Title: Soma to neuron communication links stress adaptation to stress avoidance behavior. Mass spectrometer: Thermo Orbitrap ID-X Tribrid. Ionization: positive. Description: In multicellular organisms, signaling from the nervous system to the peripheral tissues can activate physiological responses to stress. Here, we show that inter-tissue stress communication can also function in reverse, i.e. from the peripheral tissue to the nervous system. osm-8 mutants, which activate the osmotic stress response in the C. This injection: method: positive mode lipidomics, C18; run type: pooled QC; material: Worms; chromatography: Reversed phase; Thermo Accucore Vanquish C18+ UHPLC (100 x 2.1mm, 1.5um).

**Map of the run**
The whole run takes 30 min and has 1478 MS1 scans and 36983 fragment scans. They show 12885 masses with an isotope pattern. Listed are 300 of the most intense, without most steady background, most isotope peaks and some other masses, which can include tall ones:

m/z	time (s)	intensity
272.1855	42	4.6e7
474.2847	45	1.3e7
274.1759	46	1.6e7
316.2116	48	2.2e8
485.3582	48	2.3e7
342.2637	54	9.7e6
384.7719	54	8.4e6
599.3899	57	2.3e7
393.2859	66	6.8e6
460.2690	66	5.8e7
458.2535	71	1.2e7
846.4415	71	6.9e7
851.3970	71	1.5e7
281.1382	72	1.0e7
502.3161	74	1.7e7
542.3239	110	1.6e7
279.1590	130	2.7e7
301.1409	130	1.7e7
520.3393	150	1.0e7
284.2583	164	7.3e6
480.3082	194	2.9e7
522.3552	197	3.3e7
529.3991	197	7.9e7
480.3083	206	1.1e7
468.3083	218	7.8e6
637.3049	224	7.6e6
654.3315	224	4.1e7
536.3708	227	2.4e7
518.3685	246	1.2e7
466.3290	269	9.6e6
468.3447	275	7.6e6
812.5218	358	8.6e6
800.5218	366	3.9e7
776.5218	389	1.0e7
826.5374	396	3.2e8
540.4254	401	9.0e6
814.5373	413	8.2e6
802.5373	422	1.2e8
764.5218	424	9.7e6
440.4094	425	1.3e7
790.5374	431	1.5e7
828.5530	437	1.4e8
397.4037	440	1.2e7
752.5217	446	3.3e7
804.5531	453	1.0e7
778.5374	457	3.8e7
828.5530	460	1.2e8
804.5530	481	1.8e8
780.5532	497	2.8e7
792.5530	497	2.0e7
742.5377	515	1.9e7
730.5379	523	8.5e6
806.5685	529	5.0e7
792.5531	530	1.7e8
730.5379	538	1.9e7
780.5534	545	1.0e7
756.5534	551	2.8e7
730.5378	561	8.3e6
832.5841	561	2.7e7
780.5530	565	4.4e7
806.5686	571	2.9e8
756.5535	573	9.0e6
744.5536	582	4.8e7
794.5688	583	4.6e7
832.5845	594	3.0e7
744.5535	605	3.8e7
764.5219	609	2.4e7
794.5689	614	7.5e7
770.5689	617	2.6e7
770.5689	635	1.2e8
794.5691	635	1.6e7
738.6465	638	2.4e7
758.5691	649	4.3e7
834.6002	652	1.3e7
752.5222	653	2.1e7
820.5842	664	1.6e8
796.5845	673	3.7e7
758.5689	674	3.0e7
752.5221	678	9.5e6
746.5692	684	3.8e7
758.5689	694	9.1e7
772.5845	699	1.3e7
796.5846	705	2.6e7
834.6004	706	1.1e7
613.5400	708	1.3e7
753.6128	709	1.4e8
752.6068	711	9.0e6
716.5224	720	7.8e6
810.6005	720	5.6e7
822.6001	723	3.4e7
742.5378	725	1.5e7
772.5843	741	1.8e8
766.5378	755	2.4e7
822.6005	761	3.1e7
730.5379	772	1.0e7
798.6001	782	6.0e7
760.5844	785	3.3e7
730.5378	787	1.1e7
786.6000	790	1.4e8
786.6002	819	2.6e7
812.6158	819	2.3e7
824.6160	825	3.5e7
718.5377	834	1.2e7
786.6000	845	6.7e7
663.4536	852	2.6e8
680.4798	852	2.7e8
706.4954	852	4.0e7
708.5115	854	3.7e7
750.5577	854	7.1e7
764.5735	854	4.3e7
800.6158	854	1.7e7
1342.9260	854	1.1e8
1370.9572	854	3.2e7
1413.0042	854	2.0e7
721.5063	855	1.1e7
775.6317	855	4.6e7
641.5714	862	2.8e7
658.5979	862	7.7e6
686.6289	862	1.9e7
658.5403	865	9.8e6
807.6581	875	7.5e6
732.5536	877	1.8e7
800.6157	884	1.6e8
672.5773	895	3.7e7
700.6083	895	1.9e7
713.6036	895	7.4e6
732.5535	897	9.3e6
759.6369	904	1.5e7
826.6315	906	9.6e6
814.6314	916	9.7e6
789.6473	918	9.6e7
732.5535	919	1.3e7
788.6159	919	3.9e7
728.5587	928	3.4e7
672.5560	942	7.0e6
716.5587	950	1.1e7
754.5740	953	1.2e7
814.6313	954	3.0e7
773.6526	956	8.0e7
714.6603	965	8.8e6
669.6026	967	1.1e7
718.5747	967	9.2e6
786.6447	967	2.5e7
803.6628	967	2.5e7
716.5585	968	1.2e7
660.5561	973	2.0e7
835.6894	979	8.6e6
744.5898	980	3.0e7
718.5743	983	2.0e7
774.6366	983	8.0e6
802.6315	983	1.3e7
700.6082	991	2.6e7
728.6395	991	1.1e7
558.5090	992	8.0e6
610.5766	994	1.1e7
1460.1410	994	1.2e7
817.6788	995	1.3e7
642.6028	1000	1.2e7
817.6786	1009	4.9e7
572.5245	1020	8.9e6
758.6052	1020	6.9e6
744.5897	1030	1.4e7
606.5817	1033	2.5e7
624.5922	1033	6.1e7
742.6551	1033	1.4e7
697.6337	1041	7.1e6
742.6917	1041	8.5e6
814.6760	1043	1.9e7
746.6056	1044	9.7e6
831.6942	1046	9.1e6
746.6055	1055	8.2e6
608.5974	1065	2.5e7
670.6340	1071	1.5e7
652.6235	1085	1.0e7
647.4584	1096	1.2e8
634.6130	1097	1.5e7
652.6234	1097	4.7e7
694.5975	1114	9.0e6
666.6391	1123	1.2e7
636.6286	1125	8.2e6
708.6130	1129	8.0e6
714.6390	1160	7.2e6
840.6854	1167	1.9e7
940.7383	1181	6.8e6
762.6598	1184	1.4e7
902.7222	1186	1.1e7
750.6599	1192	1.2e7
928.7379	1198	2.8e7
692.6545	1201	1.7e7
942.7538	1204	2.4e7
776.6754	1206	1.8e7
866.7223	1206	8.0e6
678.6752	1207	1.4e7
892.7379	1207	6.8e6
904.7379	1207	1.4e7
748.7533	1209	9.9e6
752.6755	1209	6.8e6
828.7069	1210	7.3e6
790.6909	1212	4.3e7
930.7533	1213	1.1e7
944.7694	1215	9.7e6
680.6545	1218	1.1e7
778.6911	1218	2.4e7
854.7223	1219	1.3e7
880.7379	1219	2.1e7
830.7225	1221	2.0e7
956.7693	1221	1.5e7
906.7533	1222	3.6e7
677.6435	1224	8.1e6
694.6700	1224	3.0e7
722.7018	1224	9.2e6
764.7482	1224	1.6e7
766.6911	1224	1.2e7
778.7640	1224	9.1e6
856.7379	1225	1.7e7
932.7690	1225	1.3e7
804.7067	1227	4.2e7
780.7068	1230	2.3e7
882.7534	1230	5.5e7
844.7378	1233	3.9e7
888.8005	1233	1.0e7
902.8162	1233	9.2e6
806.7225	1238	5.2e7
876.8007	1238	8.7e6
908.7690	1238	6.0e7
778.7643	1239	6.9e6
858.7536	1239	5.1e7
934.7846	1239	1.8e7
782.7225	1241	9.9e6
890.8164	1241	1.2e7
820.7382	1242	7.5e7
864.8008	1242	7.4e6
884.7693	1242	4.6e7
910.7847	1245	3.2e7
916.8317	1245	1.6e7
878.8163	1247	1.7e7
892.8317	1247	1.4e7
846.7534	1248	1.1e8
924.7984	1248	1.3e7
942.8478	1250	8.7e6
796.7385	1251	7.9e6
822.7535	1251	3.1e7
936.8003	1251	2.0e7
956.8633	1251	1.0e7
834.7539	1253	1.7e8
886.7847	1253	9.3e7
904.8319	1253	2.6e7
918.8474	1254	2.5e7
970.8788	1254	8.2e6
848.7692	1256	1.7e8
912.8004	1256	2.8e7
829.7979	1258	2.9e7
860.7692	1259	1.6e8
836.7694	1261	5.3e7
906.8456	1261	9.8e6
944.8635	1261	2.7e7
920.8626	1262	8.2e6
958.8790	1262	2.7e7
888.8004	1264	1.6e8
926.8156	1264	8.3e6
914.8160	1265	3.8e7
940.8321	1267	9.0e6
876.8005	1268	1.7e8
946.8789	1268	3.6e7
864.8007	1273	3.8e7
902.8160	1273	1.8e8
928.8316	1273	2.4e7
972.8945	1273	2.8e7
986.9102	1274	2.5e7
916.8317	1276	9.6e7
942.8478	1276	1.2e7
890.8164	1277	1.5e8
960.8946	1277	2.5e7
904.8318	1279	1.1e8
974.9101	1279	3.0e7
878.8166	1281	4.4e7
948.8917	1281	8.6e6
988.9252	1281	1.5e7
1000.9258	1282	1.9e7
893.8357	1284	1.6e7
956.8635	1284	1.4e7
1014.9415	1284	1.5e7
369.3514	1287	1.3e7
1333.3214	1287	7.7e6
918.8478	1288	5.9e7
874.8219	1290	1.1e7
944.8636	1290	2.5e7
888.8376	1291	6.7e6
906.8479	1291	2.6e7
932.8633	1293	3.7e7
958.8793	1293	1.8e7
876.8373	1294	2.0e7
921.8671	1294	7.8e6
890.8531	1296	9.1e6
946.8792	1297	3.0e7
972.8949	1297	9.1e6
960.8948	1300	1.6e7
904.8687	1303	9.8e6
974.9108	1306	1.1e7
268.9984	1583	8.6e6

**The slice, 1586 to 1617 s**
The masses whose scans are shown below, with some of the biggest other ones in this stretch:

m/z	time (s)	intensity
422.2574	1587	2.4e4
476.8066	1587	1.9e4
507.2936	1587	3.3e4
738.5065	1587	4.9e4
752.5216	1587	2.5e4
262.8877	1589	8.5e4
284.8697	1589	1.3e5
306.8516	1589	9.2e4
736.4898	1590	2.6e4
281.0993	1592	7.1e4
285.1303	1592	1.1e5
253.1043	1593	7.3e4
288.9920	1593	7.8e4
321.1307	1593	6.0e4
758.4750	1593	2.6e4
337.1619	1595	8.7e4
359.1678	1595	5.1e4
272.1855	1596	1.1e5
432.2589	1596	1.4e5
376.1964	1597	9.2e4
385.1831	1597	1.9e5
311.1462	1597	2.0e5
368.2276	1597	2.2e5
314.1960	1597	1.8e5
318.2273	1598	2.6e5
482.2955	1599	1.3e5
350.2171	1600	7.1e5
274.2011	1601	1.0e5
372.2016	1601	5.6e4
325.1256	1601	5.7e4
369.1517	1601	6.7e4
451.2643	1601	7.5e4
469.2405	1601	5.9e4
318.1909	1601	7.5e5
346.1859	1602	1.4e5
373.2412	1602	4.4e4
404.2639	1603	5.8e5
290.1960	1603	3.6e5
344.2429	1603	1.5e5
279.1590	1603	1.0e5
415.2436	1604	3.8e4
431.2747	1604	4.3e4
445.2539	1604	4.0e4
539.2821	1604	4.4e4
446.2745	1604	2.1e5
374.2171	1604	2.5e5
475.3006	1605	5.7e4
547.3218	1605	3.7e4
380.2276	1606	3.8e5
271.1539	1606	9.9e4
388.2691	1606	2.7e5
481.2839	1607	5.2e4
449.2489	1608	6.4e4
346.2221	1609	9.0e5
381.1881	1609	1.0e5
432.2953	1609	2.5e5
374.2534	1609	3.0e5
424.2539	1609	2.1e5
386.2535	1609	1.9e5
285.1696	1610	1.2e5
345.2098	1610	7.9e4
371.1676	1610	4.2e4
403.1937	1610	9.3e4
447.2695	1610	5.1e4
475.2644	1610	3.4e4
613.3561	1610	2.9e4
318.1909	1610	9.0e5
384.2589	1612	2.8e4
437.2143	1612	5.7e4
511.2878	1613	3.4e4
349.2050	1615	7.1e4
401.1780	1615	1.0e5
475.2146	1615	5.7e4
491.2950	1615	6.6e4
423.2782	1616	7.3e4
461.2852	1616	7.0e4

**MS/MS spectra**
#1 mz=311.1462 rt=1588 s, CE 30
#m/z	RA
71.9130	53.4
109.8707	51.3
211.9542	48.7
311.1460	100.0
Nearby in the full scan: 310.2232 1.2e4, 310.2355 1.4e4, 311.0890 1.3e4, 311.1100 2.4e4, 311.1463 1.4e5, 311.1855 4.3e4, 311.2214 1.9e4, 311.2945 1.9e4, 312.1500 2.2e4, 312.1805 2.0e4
Best ion formula, uncertain: C14H24NaO6+. This scan alone may not settle the call. Some main peaks are unassigned, so the spectrum may be mixed.

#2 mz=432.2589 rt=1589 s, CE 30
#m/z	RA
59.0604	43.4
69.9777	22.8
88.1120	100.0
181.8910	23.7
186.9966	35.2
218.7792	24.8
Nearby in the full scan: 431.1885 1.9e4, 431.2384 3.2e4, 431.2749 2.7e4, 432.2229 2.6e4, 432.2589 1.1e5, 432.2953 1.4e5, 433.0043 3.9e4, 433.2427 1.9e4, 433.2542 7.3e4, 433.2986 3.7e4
Low-mass fragments fit 88.1120 C5H14N+, 59.0604 C2H7N2+. No confident formula. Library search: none. The spectrum may be mixed.

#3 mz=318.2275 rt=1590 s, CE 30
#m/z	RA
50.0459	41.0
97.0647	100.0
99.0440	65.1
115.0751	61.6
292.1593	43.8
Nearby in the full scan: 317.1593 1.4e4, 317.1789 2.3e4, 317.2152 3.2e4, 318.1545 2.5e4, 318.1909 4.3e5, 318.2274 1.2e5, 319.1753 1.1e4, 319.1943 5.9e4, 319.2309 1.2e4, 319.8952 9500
Best ion formula, uncertain: C16H32NO5+. This scan alone may not settle the call. The spectrum may be mixed.
Annotated peaks: 97.0647 C6H9O+; 99.0440 C5H7O2+; 115.0751 C6H11O2+

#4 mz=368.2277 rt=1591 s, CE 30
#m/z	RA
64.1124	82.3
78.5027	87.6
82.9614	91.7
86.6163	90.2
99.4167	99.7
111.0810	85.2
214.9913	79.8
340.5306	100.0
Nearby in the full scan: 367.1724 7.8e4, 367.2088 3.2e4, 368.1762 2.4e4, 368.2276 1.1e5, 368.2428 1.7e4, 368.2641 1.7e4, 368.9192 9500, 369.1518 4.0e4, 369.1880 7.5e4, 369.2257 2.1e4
Best ion formula, uncertain: C16H34NO8+. This ion alone may not settle the call. Some main peaks are unassigned, so the spectrum may be mixed.

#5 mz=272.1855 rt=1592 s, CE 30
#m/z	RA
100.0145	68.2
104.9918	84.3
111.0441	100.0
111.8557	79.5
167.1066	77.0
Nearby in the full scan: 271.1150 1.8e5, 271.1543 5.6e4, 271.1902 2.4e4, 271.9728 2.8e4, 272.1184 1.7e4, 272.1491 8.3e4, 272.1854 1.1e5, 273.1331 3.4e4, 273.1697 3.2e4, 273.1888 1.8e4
Best ion formula, uncertain: C14H26NO4+. This scan alone may not settle the call. The spectrum may be mixed.
Annotated peaks: 111.0441 C6H7O2+; 167.1066 C10H15O2+

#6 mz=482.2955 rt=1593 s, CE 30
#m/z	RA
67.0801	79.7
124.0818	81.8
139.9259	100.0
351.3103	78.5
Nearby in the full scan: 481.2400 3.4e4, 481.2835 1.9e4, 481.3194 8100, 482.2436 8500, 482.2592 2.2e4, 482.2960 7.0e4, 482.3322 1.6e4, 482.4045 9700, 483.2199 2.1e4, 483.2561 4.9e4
Best ion formula, uncertain: C22H44NO10+. This ion alone may not settle the call. Some main peaks are unassigned, so the spectrum may be mixed.

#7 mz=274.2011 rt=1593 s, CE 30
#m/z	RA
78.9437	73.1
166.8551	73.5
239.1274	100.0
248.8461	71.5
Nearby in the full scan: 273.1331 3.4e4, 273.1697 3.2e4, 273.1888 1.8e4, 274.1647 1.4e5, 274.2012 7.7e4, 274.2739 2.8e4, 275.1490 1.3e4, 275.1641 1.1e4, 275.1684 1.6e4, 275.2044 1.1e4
Best ion formula, uncertain: C14H28NO4+. This scan alone may not settle the call. Some main peaks are unassigned, so the spectrum may be mixed. The spectrum may be mixed.

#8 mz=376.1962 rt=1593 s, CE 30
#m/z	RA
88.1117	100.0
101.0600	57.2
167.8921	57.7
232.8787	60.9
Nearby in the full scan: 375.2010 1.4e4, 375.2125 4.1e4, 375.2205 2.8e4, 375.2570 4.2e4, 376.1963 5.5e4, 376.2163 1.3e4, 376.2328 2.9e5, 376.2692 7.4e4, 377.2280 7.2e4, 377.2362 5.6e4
Best ion formula, uncertain: C17H30NO8+. This scan alone may not settle the call. The spectrum may be mixed.
Annotated peaks: 101.0600 C5H9O2+

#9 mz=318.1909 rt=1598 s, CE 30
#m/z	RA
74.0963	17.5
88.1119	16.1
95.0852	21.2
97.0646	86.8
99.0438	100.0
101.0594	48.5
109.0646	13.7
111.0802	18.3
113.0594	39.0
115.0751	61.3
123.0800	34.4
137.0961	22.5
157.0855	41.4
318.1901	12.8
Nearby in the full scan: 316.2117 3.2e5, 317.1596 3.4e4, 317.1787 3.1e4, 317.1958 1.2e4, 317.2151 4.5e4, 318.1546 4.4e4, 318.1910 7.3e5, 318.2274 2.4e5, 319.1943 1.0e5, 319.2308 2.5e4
Composition C15H28NO6+; not identified further.
Annotated peaks: 95.0852 C7H11+; 97.0646 C6H9O+; 99.0438 C5H7O2+; 101.0594 C5H9O2+; 109.0646 C7H9O+; 111.0802 C7H11O+; 113.0594 C6H9O2+; 115.0751 C6H11O2+; 123.0800 C8H11O+; 137.0961 C9H13O+; 157.0855 C8H13O3+; 318.1901 precursor

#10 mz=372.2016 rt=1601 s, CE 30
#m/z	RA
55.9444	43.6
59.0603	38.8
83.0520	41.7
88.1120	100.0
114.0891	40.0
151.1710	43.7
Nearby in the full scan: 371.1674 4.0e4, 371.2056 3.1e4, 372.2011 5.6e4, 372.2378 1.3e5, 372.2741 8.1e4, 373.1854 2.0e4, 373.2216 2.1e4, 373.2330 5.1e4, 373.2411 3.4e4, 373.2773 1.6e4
Best ion formula, uncertain: C18H30NO7+. This ion alone may not settle the call. Some main peaks are unassigned, so the spectrum may be mixed. The spectrum may be mixed.

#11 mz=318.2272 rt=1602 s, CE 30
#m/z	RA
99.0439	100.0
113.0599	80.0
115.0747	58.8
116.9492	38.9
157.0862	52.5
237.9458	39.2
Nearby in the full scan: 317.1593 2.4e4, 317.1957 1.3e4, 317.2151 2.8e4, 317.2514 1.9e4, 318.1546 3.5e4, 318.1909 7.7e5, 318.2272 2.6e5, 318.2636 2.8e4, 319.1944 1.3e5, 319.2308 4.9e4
Best ion formula, uncertain: C16H32NO5+. The spectrum may be mixed.
Annotated peaks: 99.0439 C5H7O2+; 113.0599 C6H9O2+; 115.0747 C6H11O2+; 157.0862 C8H13O3+

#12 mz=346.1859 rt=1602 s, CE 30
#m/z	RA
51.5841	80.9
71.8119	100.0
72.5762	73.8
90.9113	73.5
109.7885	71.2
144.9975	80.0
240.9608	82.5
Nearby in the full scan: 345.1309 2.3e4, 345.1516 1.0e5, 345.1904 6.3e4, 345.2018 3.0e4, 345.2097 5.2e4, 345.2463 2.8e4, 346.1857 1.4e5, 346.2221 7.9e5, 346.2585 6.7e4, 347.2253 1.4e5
Best ion formula, uncertain: C16H28NO7+. This scan alone may not settle the call. Some main peaks are unassigned, so the spectrum may be mixed. The spectrum may be mixed.

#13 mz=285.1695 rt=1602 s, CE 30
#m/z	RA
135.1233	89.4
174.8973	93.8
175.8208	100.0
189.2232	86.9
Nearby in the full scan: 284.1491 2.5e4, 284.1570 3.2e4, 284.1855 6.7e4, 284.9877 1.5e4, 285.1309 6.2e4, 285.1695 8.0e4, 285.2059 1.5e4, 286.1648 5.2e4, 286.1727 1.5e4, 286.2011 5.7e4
Best ion formula, uncertain: C15H25O5+. This ion alone may not settle the call. Some main peaks are unassigned, so the spectrum may be mixed. The spectrum may be mixed.

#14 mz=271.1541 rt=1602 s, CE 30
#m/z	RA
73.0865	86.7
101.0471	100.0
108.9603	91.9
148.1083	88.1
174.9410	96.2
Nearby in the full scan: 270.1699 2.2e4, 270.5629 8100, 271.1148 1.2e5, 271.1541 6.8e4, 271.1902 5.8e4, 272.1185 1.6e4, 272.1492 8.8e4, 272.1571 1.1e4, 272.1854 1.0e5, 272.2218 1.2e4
Best ion formula, uncertain: C14H23O5+. This ion alone may not settle the call. Some main peaks are unassigned, so the spectrum may be mixed. The spectrum may be mixed.

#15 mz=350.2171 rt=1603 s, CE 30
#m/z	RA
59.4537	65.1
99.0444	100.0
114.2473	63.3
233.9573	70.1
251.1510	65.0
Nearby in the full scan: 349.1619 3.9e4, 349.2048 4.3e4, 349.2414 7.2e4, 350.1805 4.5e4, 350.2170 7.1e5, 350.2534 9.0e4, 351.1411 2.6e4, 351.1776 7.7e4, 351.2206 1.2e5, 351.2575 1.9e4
Composition C16H32NO7+; not identified further. This scan alone may not settle the call. Some main peaks are unassigned, so the spectrum may be mixed.

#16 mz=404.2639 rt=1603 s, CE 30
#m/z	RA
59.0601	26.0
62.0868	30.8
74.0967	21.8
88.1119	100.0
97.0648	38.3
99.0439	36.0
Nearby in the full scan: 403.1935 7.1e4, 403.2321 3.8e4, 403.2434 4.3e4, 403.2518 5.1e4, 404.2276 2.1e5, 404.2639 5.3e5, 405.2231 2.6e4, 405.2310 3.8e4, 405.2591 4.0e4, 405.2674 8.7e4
Best ion formula, uncertain: C20H38NO7+. This ion alone may not settle the call.
Annotated peaks: 74.0967 C4H12N+; 88.1119 C5H14N+; 97.0648 C6H9O+; 99.0439 C5H7O2+

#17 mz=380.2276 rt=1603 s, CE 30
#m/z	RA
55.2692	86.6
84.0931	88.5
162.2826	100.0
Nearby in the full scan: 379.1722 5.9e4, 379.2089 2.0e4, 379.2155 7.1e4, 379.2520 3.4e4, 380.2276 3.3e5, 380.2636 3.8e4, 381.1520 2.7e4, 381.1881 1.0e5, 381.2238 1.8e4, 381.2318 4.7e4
Composition C17H34NO8+; not identified further. This scan alone may not settle the call. Some main peaks are unassigned, so the spectrum may be mixed.

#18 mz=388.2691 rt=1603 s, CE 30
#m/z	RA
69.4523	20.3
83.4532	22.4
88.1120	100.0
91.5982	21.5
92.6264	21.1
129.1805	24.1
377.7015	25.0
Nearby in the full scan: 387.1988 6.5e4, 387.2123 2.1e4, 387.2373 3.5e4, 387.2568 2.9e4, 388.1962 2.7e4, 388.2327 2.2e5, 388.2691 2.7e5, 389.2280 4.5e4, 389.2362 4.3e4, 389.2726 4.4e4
Best ion formula, uncertain: C20H38NO6+. This scan alone may not settle the call. Some main peaks are unassigned, so the spectrum may be mixed. The spectrum may be mixed.

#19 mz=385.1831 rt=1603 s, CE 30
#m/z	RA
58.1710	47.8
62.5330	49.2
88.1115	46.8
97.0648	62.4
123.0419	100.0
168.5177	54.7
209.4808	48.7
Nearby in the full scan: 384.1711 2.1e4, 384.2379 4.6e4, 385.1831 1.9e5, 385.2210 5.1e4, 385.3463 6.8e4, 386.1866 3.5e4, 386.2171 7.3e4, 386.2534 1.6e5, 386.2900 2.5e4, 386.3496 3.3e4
Composition C17H30NaO8+; not identified further. This ion alone may not settle the call. Some main peaks are unassigned, so the spectrum may be mixed.

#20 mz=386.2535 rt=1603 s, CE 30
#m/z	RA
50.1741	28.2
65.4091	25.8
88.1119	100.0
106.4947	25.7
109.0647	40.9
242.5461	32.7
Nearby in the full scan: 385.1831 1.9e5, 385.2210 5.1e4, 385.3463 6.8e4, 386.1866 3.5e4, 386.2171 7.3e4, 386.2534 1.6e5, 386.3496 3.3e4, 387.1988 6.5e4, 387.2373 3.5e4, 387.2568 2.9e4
Best ion formula, uncertain: C20H36NO6+. This scan alone may not settle the call. The spectrum may be mixed.
Annotated peaks: 88.1119 C5H14N+; 109.0647 C7H9O+

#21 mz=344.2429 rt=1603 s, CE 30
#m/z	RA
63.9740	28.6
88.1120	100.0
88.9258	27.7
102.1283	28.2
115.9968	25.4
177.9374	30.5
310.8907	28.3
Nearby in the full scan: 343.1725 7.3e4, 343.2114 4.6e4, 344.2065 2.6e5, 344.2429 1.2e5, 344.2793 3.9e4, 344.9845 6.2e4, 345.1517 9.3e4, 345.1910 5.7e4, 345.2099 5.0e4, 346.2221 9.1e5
Best ion formula, uncertain: C18H34NO5+. The spectrum may be mixed.
Annotated peaks: 88.1120 C5H14N+; 102.1283 C6H16N+; 115.9968 C3H2NO4+

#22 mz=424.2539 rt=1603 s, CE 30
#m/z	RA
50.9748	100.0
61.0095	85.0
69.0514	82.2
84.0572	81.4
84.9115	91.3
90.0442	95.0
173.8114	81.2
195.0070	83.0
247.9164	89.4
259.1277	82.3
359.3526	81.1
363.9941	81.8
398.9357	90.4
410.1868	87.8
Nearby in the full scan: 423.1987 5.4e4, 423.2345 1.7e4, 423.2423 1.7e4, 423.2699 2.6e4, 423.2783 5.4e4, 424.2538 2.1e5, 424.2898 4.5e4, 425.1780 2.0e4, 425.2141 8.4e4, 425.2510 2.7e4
Best ion formula, uncertain: C19H38NO9+. This ion alone may not settle the call. Some main peaks are unassigned, so the spectrum may be mixed.

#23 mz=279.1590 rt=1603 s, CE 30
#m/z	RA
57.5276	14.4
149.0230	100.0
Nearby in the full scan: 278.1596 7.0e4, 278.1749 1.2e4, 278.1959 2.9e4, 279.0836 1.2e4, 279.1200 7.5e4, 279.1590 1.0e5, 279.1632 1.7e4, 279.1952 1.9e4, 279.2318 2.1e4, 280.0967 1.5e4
Composition C16H23O4+; not identified further. This scan alone may not settle the call. The spectrum may be mixed.
Ranked candidates for C16H22O4 [M+H]+: Dibutyl phthalate, CCCCOC(=O)c1ccccc1C(=O)OCCCC, p=21%; Diisobutyl phthalate, CC(C)COC(=O)c1ccccc1C(=O)OCC(C)C, p=3%; Octyl hydrogen phthalate, CCCCCCCCOC(=O)c1ccccc1C(=O)O, p=3%; something else, p=73%
Annotated peaks: 149.0230 C8H5O3+

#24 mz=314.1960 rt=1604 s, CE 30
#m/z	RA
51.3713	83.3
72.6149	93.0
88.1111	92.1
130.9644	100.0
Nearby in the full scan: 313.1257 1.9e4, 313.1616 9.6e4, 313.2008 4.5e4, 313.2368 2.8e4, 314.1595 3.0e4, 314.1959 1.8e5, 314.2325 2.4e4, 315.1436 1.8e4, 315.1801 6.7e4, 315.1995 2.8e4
Best ion formula, uncertain: C16H28NO5+. This ion alone may not settle the call. Some main peaks are unassigned, so the spectrum may be mixed.

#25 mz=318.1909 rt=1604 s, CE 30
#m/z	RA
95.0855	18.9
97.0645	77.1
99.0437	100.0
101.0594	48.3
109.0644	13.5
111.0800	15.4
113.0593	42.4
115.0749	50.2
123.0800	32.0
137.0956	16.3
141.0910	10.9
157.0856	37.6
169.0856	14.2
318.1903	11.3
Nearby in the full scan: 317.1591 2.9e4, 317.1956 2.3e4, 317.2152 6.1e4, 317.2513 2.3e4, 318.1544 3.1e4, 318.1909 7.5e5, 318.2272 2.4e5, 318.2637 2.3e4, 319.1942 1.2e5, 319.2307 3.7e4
Composition C15H28NO6+; not identified further.
Annotated peaks: 95.0855 C7H11+; 97.0645 C6H9O+; 99.0437 C5H7O2+; 101.0594 C5H9O2+; 109.0644 C7H9O+; 111.0800 C7H11O+; 113.0593 C6H9O2+; 115.0749 C6H11O2+; 123.0800 C8H11O+; 137.0956 C9H13O+; 141.0910 C8H13O2+; 157.0856 C8H13O3+; 169.0856 C9H13O3+; 318.1903 precursor

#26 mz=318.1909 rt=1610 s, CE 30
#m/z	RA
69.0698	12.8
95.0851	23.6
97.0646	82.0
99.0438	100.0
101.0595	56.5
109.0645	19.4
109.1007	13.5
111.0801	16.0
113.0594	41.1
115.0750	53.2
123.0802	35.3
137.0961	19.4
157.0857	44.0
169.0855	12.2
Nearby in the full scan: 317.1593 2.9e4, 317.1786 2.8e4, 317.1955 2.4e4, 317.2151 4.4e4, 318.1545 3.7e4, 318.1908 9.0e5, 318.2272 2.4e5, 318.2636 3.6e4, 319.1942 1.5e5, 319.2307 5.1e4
Composition C15H28NO6+; not identified further.
Annotated peaks: 69.0698 C5H9+; 95.0851 C7H11+; 97.0646 C6H9O+; 99.0438 C5H7O2+; 101.0595 C5H9O2+; 109.0645 C7H9O+; 109.1007 C8H13+; 111.0801 C7H11O+; 113.0594 C6H9O2+; 115.0750 C6H11O2+; 123.0802 C8H11O+; 137.0961 C9H13O+; 157.0857 C8H13O3+; 169.0855 C9H13O3+

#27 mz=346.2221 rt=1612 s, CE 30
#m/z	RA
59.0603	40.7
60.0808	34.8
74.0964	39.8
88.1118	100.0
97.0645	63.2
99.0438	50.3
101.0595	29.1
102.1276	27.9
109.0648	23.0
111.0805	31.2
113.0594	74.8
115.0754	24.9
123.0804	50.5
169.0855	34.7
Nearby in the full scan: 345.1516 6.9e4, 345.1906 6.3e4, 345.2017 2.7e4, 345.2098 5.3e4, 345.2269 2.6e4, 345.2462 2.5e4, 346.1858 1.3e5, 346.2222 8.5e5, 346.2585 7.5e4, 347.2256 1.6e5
Best ion formula, uncertain: C17H32NO6+. This ion alone may not settle the call.
Annotated peaks: 60.0808 C3H10N+; 74.0964 C4H12N+; 88.1118 C5H14N+; 97.0645 C6H9O+; 99.0438 C5H7O2+; 101.0595 C5H9O2+; 102.1276 C6H16N+; 109.0648 C7H9O+; 111.0805 C7H11O+; 113.0594 C6H9O2+; 115.0754 C6H11O2+; 123.0804 C8H11O+; 169.0855 C9H13O3+

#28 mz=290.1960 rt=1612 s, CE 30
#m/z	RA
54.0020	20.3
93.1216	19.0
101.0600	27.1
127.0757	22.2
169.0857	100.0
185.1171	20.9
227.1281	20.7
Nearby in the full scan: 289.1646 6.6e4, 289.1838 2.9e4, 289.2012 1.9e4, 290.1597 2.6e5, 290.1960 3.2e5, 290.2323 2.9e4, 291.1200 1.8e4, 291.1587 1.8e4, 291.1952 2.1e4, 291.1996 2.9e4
Ion C14H28NO5+, likely [M+NH4]+ of C14H24O5; structure open. Some main peaks are unassigned, so the spectrum may be mixed.

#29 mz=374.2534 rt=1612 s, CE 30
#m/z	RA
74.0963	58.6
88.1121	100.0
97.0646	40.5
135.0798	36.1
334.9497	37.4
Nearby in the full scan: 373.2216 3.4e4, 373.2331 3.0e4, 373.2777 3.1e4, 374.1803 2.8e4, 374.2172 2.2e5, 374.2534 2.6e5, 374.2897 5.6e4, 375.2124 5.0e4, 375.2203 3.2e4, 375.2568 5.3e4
Best ion formula, uncertain: C19H36NO6+. The spectrum may be mixed.
Annotated peaks: 74.0963 C4H12N+; 88.1121 C5H14N+; 97.0646 C6H9O+; 135.0798 C9H11O+

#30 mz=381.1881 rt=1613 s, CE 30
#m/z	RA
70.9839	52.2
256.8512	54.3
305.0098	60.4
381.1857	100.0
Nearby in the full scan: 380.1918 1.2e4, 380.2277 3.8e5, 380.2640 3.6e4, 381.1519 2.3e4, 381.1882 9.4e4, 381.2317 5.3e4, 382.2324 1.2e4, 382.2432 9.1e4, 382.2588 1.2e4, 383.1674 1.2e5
Best ion formula, uncertain: C18H30NaO7+. This ion alone may not settle the call. Some main peaks are unassigned, so the spectrum may be mixed.

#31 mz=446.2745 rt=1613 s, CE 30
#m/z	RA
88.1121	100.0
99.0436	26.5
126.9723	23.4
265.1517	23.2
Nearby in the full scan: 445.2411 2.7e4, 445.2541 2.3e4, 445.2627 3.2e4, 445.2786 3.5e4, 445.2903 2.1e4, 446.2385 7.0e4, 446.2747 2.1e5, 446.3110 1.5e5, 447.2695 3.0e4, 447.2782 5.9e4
Best ion formula, uncertain: C22H40NO8+. This ion alone may not settle the call. The spectrum may be mixed.
Annotated peaks: 88.1121 C5H14N+; 99.0436 C5H7O2+

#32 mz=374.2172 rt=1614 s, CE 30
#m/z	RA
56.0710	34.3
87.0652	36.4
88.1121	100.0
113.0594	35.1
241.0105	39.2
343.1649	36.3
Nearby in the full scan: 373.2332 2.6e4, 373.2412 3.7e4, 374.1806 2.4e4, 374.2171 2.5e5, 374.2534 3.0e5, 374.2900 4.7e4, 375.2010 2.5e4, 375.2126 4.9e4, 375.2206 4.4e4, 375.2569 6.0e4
Best ion formula, uncertain: C18H32NO7+. This scan alone may not settle the call. The spectrum may be mixed.

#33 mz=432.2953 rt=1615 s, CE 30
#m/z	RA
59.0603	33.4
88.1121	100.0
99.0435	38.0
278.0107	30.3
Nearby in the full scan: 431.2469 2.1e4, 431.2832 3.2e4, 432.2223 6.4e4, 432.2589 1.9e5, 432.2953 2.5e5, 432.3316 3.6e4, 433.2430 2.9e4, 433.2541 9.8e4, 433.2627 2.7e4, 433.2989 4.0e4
Best ion formula, uncertain: C22H42NO7+. This scan alone may not settle the call. The spectrum may be mixed.
Annotated peaks: 88.1121 C5H14N+; 99.0435 C5H7O2+

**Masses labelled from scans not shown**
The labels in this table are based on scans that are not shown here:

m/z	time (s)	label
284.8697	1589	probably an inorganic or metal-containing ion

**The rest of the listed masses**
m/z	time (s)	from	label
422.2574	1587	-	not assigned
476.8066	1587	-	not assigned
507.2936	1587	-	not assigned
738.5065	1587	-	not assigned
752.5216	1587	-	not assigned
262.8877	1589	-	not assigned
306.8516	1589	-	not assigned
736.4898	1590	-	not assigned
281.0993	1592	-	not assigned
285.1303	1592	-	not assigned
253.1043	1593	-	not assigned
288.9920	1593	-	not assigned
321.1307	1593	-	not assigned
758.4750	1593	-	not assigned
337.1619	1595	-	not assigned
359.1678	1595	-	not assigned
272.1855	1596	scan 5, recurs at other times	tentatively C14H26NO4+ (the spectrum may be mixed) (perhaps background, or a peak's tail)
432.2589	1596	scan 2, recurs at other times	not assigned (perhaps background, or a peak's tail)
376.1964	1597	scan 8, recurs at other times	tentatively C17H30NO8+ (the spectrum may be mixed) (perhaps background, or a peak's tail)
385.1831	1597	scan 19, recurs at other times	probably C17H30NaO8+ (the spectrum may be mixed) (perhaps background, or a peak's tail)
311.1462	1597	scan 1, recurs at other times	tentatively C14H24NaO6+ (the spectrum may be mixed) (perhaps background, or a peak's tail)
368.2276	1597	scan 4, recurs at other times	tentatively C16H34NO8+ (the spectrum may be mixed) (perhaps background, or a peak's tail)
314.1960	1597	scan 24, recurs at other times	tentatively C16H28NO5+ (the spectrum may be mixed) (perhaps background, or a peak's tail)
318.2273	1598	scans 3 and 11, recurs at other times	tentatively C16H32NO5+ (the spectrum may be mixed) (perhaps background, or a peak's tail)
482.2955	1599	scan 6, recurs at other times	tentatively C22H44NO10+ (the spectrum may be mixed) (perhaps background, or a peak's tail)
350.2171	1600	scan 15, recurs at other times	probably C16H32NO7+ (the spectrum may be mixed) (perhaps background, or a peak's tail)
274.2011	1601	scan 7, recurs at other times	tentatively C14H28NO4+ (the spectrum may be mixed) (perhaps background, or a peak's tail)
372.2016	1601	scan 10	tentatively C18H30NO7+ (the spectrum may be mixed)
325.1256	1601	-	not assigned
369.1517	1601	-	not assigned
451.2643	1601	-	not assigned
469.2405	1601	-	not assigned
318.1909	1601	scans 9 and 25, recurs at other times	C15H28NO6+ (perhaps background, or a peak's tail)
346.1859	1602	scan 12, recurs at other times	tentatively C16H28NO7+ (the spectrum may be mixed) (perhaps background, or a peak's tail)
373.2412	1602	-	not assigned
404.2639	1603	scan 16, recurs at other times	tentatively C20H38NO7+ (perhaps background, or a peak's tail)
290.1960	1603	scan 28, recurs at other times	probably C14H24O5 [M+NH4]+ (the spectrum may be mixed) (perhaps background, or a peak's tail)
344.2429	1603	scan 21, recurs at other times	tentatively C18H34NO5+ (the spectrum may be mixed) (perhaps background, or a peak's tail)
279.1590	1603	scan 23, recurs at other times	probably C16H23O4+ (the spectrum may be mixed) (perhaps background, or a peak's tail)
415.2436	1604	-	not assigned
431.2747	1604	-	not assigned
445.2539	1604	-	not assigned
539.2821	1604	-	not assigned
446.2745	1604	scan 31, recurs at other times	tentatively C22H40NO8+ (the spectrum may be mixed) (perhaps background, or a peak's tail)
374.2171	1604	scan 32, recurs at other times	tentatively C18H32NO7+ (the spectrum may be mixed) (perhaps background, or a peak's tail)
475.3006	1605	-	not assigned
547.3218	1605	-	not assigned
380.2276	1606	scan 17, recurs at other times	probably C17H34NO8+ (the spectrum may be mixed) (perhaps background, or a peak's tail)
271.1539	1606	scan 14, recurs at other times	tentatively C14H23O5+ (the spectrum may be mixed) (perhaps background, or a peak's tail)
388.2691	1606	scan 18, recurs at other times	tentatively C20H38NO6+ (the spectrum may be mixed) (perhaps background, or a peak's tail)
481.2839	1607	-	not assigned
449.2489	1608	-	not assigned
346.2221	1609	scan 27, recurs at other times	tentatively C17H32NO6+ (perhaps background, or a peak's tail)
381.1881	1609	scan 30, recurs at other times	tentatively C18H30NaO7+ (the spectrum may be mixed) (perhaps background, or a peak's tail)
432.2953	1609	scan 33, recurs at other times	tentatively C22H42NO7+ (the spectrum may be mixed) (perhaps background, or a peak's tail)
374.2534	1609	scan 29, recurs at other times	tentatively C19H36NO6+ (the spectrum may be mixed) (perhaps background, or a peak's tail)
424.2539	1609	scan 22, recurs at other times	tentatively C19H38NO9+ (the spectrum may be mixed) (perhaps background, or a peak's tail)
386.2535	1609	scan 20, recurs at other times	tentatively C20H36NO6+ (the spectrum may be mixed) (perhaps background, or a peak's tail)
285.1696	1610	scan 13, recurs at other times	tentatively C15H25O5+ (the spectrum may be mixed) (perhaps background, or a peak's tail)
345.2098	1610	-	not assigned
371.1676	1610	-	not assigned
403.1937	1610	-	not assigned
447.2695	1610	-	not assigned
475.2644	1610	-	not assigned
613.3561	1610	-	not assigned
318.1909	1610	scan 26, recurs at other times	C15H28NO6+ (perhaps background, or a peak's tail)
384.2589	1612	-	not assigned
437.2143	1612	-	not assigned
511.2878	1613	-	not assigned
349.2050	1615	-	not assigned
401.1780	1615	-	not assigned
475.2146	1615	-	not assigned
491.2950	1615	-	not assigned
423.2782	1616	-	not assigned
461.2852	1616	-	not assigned